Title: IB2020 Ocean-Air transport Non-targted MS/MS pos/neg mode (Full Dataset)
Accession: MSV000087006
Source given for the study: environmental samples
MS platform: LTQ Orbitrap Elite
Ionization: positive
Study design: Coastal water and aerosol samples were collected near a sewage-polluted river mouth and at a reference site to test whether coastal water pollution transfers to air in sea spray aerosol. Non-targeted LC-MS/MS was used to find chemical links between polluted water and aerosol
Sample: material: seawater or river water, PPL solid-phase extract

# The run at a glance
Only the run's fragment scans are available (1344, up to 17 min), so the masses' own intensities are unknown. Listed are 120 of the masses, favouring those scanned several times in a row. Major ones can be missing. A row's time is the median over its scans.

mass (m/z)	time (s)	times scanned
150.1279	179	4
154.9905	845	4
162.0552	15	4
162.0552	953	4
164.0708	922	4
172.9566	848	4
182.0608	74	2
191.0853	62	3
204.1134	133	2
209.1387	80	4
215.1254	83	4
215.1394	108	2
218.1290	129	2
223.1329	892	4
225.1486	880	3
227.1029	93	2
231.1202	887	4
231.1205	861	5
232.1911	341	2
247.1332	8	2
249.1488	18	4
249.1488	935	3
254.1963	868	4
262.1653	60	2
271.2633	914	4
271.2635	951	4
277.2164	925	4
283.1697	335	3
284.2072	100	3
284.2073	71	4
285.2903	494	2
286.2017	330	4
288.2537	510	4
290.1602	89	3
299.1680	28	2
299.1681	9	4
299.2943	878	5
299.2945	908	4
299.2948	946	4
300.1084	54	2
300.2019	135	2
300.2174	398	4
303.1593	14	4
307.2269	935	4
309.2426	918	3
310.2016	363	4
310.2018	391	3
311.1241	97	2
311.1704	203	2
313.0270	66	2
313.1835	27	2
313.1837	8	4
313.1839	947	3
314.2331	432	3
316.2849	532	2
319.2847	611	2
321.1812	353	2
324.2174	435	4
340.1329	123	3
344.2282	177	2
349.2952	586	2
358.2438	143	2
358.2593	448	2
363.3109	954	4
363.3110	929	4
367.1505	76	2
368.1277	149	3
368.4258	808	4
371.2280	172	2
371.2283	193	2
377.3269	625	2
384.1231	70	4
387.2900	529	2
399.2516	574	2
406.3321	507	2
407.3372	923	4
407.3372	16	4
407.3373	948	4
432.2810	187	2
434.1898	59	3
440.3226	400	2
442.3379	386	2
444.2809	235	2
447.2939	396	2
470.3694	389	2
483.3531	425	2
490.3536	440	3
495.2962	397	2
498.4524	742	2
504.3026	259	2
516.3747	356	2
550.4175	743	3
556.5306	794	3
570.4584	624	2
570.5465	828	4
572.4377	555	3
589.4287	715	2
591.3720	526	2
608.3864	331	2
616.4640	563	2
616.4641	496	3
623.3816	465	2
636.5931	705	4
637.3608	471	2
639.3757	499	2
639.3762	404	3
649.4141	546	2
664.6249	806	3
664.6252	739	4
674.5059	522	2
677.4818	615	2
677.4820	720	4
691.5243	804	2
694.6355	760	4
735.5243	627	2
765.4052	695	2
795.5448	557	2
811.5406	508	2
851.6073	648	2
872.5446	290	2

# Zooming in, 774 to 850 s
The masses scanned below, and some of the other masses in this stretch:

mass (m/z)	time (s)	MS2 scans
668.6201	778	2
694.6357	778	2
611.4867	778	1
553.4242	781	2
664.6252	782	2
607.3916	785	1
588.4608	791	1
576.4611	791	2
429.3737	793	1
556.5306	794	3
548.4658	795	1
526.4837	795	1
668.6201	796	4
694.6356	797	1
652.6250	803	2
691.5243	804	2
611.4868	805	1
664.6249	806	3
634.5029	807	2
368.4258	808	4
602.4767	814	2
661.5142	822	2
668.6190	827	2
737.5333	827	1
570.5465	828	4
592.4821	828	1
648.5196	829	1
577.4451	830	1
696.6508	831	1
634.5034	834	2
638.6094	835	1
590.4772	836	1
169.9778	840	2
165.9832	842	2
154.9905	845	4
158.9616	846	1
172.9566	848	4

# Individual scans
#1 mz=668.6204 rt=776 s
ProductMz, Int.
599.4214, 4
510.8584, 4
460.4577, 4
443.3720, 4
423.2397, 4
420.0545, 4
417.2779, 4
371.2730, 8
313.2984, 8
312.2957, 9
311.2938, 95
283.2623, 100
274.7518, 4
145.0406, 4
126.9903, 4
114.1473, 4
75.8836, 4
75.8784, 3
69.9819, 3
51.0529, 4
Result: Tentative composition C41H82NO5+. A better scan would help confirm this.
Fragment ions:
m/z 311.2938 C20H39O2+
m/z 283.2623 C18H35O2+

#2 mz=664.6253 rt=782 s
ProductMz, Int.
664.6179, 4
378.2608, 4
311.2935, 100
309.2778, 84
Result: Tentative composition C42H82NO4+. A better scan would help confirm this.
Fragment ions:
m/z 664.6179 precursor
m/z 311.2935 C20H39O2+
m/z 309.2778 C20H37O2+

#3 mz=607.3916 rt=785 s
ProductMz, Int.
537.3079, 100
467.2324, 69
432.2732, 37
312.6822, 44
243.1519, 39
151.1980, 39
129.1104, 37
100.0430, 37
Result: Composition C38H56O4P+; not identified further. A better scan would help confirm this.

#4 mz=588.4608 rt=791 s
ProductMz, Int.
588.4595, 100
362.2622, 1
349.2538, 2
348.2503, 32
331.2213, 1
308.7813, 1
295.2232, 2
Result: Likely formula C34H63NO5 ([M+Na]+, ion C34H63NNaO5+). Likely class: Carboxylic acids and derivatives. A better scan would help confirm this.
Fragment ions:
m/z 588.4595 precursor
m/z 348.2503 C19H35NNaO3+
m/z 295.2232 C16H32NaO3+
Ranked candidates for C34H63NO5 [M+Na]+:
CC(C)CCCCCCCC=CCCC(=O)OC(CCCCCCCCCCCC(C)C)CC(=O)NCC(=O)O (0.17)
CCCCCC=CCCCCCCCC(=O)OC(CCCCCCCC)CCCCCCCC(=O)NCC(=O)O (0.16)
CCCCCC=CCCCCCCCC(=O)OC(CCCCCCCCC)CCCCCCC(=O)NCC(=O)O (in silico) (0.03)
none of these (0.64)

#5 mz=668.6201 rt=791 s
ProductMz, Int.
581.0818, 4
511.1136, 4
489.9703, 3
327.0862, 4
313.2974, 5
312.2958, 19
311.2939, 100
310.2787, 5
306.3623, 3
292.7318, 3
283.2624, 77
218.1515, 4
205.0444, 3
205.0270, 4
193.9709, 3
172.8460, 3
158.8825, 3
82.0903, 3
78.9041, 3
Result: Tentative composition C41H82NO5+.
Fragment ions:
m/z 311.2939 C20H39O2+
m/z 283.2624 C18H35O2+

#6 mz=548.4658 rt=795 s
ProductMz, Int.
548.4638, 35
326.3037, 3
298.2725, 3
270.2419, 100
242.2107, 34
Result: Likely formula C32H63NO4 ([M+Na]+, ion C32H63NNaO4+). Likely class: Fatty Acyls. Another ion of the same compound would help confirm this.
Fragment ions:
m/z 548.4638 precursor
m/z 270.2419 C16H32NO2+
m/z 242.2107 C14H28NO2+

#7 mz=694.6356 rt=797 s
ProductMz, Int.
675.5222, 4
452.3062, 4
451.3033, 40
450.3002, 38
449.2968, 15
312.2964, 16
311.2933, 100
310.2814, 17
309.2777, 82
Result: Tentative composition C43H84NO5+.
Fragment ions:
m/z 311.2933 C20H39O2+
m/z 309.2777 C20H37O2+

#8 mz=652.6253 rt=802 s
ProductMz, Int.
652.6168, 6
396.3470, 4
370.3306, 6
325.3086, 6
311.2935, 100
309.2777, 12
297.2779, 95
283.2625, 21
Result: Tentative composition C41H82NO4+.
Fragment ions:
m/z 652.6168 precursor
m/z 396.3470 C24H46NO3+
m/z 370.3306 C22H44NO3+
m/z 325.3086 C21H41O2+
m/z 311.2935 C20H39O2+
m/z 309.2777 C20H37O2+
m/z 297.2779 C19H37O2+
m/z 283.2625 C18H35O2+

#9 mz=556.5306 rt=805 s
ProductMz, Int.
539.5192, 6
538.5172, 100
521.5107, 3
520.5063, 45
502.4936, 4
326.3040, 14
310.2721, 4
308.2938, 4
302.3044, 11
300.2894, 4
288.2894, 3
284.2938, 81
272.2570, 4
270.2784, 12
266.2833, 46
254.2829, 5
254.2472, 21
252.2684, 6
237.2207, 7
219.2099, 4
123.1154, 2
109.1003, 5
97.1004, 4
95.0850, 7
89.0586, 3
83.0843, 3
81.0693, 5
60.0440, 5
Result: Probably Cer 34:0;O3, C34H69NO4, as [M+H]+.
Fragment ions:
m/z 538.5172 C34H68NO3+ (H2O lost)
m/z 520.5063 C34H66NO2+ (2 H2O lost)
m/z 326.3040 C20H40NO2+
m/z 302.3044 C18H40NO2+
m/z 284.2938 C18H38NO+
m/z 270.2784 C17H36NO+
m/z 266.2833 C18H36N+
m/z 254.2829 C17H36N+
m/z 254.2472 C16H32NO+
m/z 252.2684 C17H34N+
m/z 237.2207 C16H29O+
m/z 219.2099 C16H27+
m/z 109.1003 C8H13+
m/z 97.1004 C7H13+
m/z 95.0850 C7H11+
m/z 81.0693 C6H9+
m/z 60.0440 C2H6NO+

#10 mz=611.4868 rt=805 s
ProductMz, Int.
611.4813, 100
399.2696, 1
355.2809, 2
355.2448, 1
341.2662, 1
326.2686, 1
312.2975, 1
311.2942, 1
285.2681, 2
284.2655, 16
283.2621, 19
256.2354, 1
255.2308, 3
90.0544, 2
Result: Tentative composition C34H68NaO7+.
Fragment ions:
m/z 611.4813 precursor
m/z 355.2809 C19H40NaO4+
m/z 355.2448 C18H36NaO5+
m/z 311.2942 C20H39O2+
m/z 283.2621 C18H35O2+
m/z 255.2308 C16H31O2+
Ranked candidates for C34H68O7 [M+Na]+:
CCCCCCCCCCCCCCCC(=O)OCCOCCOCCOCCOCCOCCCCCCCC (0.18)
CCCCCCCCCCCCCCCCCC(=O)OCCOCCOCCOCCOCCOCCCCCC (0.12)
none of these (0.70)

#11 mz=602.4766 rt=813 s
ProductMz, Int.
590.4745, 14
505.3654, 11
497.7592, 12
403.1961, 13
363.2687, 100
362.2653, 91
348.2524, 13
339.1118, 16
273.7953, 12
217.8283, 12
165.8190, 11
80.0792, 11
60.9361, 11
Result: Tentative composition C35H65NNaO5+. A better scan would help confirm this. Much of the strong signal is not assigned to this ion.

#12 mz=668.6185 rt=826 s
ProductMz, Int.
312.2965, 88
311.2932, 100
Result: Tentative composition C41H82NO5+.
Fragment ions:
m/z 311.2932 C20H39O2+

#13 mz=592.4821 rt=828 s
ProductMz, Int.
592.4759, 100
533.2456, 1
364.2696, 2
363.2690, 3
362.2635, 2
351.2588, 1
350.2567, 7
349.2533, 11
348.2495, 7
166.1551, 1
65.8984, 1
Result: Tentative composition C34H65NNaO5+. The selected precursor is its M+2 isotope peak.

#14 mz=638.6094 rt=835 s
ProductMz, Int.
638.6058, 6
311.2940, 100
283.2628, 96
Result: Tentative composition C40H80NO4+.
Fragment ions:
m/z 638.6058 precursor
m/z 311.2940 C20H39O2+
m/z 283.2628 C18H35O2+

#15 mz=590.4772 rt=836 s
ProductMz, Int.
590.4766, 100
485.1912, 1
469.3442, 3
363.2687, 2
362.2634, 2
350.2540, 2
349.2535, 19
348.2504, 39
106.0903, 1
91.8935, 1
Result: Tentative composition C34H65NNaO5+. A better scan would help confirm this.
Fragment ions:
m/z 590.4766 precursor
m/z 348.2504 C19H35NNaO3+
Ranked candidates for C34H65NO5 [M+Na]+:
CC(C)CCCCCCCCCCCC(=O)OC(CCCCCCCCCCCC(C)C)CC(=O)NCC(=O)O (0.28)
none of these (0.72)

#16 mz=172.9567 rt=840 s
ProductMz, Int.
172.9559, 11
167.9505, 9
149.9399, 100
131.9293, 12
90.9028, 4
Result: Reads as inorganic or metal-containing ion.

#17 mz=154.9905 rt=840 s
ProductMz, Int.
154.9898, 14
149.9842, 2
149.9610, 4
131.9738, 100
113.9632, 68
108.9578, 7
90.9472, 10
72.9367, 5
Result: Reads as inorganic or metal-containing ion.

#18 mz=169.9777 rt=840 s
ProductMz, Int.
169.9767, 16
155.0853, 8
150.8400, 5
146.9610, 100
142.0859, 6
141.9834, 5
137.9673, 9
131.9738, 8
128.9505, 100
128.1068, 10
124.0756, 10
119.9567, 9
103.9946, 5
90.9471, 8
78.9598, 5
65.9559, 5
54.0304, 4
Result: Reads as inorganic or metal-containing ion.

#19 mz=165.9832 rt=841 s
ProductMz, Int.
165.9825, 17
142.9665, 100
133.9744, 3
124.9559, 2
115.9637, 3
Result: Reads as inorganic or metal-containing ion.

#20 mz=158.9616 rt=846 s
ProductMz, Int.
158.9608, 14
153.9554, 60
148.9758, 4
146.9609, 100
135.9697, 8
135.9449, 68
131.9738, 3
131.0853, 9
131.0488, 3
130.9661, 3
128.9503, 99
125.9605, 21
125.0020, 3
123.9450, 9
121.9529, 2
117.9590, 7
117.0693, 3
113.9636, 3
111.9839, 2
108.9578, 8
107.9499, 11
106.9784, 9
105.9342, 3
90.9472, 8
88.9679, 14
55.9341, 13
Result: Reads as salt cluster ion.

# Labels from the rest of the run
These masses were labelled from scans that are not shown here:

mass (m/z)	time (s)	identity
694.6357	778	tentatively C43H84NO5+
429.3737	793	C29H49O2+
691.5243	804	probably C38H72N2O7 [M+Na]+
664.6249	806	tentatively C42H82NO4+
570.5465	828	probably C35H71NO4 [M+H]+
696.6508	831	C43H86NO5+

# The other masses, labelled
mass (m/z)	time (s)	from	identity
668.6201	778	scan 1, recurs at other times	tentatively C41H82NO5+ (perhaps background, or a peak's tail)
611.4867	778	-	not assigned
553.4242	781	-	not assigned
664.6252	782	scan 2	tentatively C42H82NO4+
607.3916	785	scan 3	probably C38H56O4P+
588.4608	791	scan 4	probably C34H63NO5 [M+Na]+
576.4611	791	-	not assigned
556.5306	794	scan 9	likely Cer 34:0;O3, C34H69NO4 [M+H]+
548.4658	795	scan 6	probably C32H63NO4 [M+Na]+
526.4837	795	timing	probably [M+H]+ of the molecule that gives 548.4658 (C32H63NO4)
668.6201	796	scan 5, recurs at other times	tentatively C41H82NO5+ (perhaps background, or a peak's tail)
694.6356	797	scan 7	tentatively C43H84NO5+
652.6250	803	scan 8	tentatively C41H82NO4+
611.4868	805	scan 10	tentatively C34H68NaO7+
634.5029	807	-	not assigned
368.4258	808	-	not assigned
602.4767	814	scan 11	tentatively C35H65NNaO5+ (the spectrum may be mixed)
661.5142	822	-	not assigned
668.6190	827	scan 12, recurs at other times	tentatively C41H82NO5+ (perhaps background, or a peak's tail)
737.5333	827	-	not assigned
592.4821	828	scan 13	perhaps an isotope peak of C34H65NNaO5+
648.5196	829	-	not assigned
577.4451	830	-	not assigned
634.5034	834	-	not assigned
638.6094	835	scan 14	tentatively C40H80NO4+
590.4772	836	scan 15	tentatively C34H65NNaO5+
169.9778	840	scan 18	probably an inorganic or metal-containing ion
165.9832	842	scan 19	probably an inorganic or metal-containing ion
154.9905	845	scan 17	probably an inorganic or metal-containing ion
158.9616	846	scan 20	probably a salt cluster ion
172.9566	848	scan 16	probably an inorganic or metal-containing ion

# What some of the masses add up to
- At 795 s, 2 masses probably come from one molecule, C32H63NO4: 548.4658 [M+Na]+ and 526.4837 [M+H]+.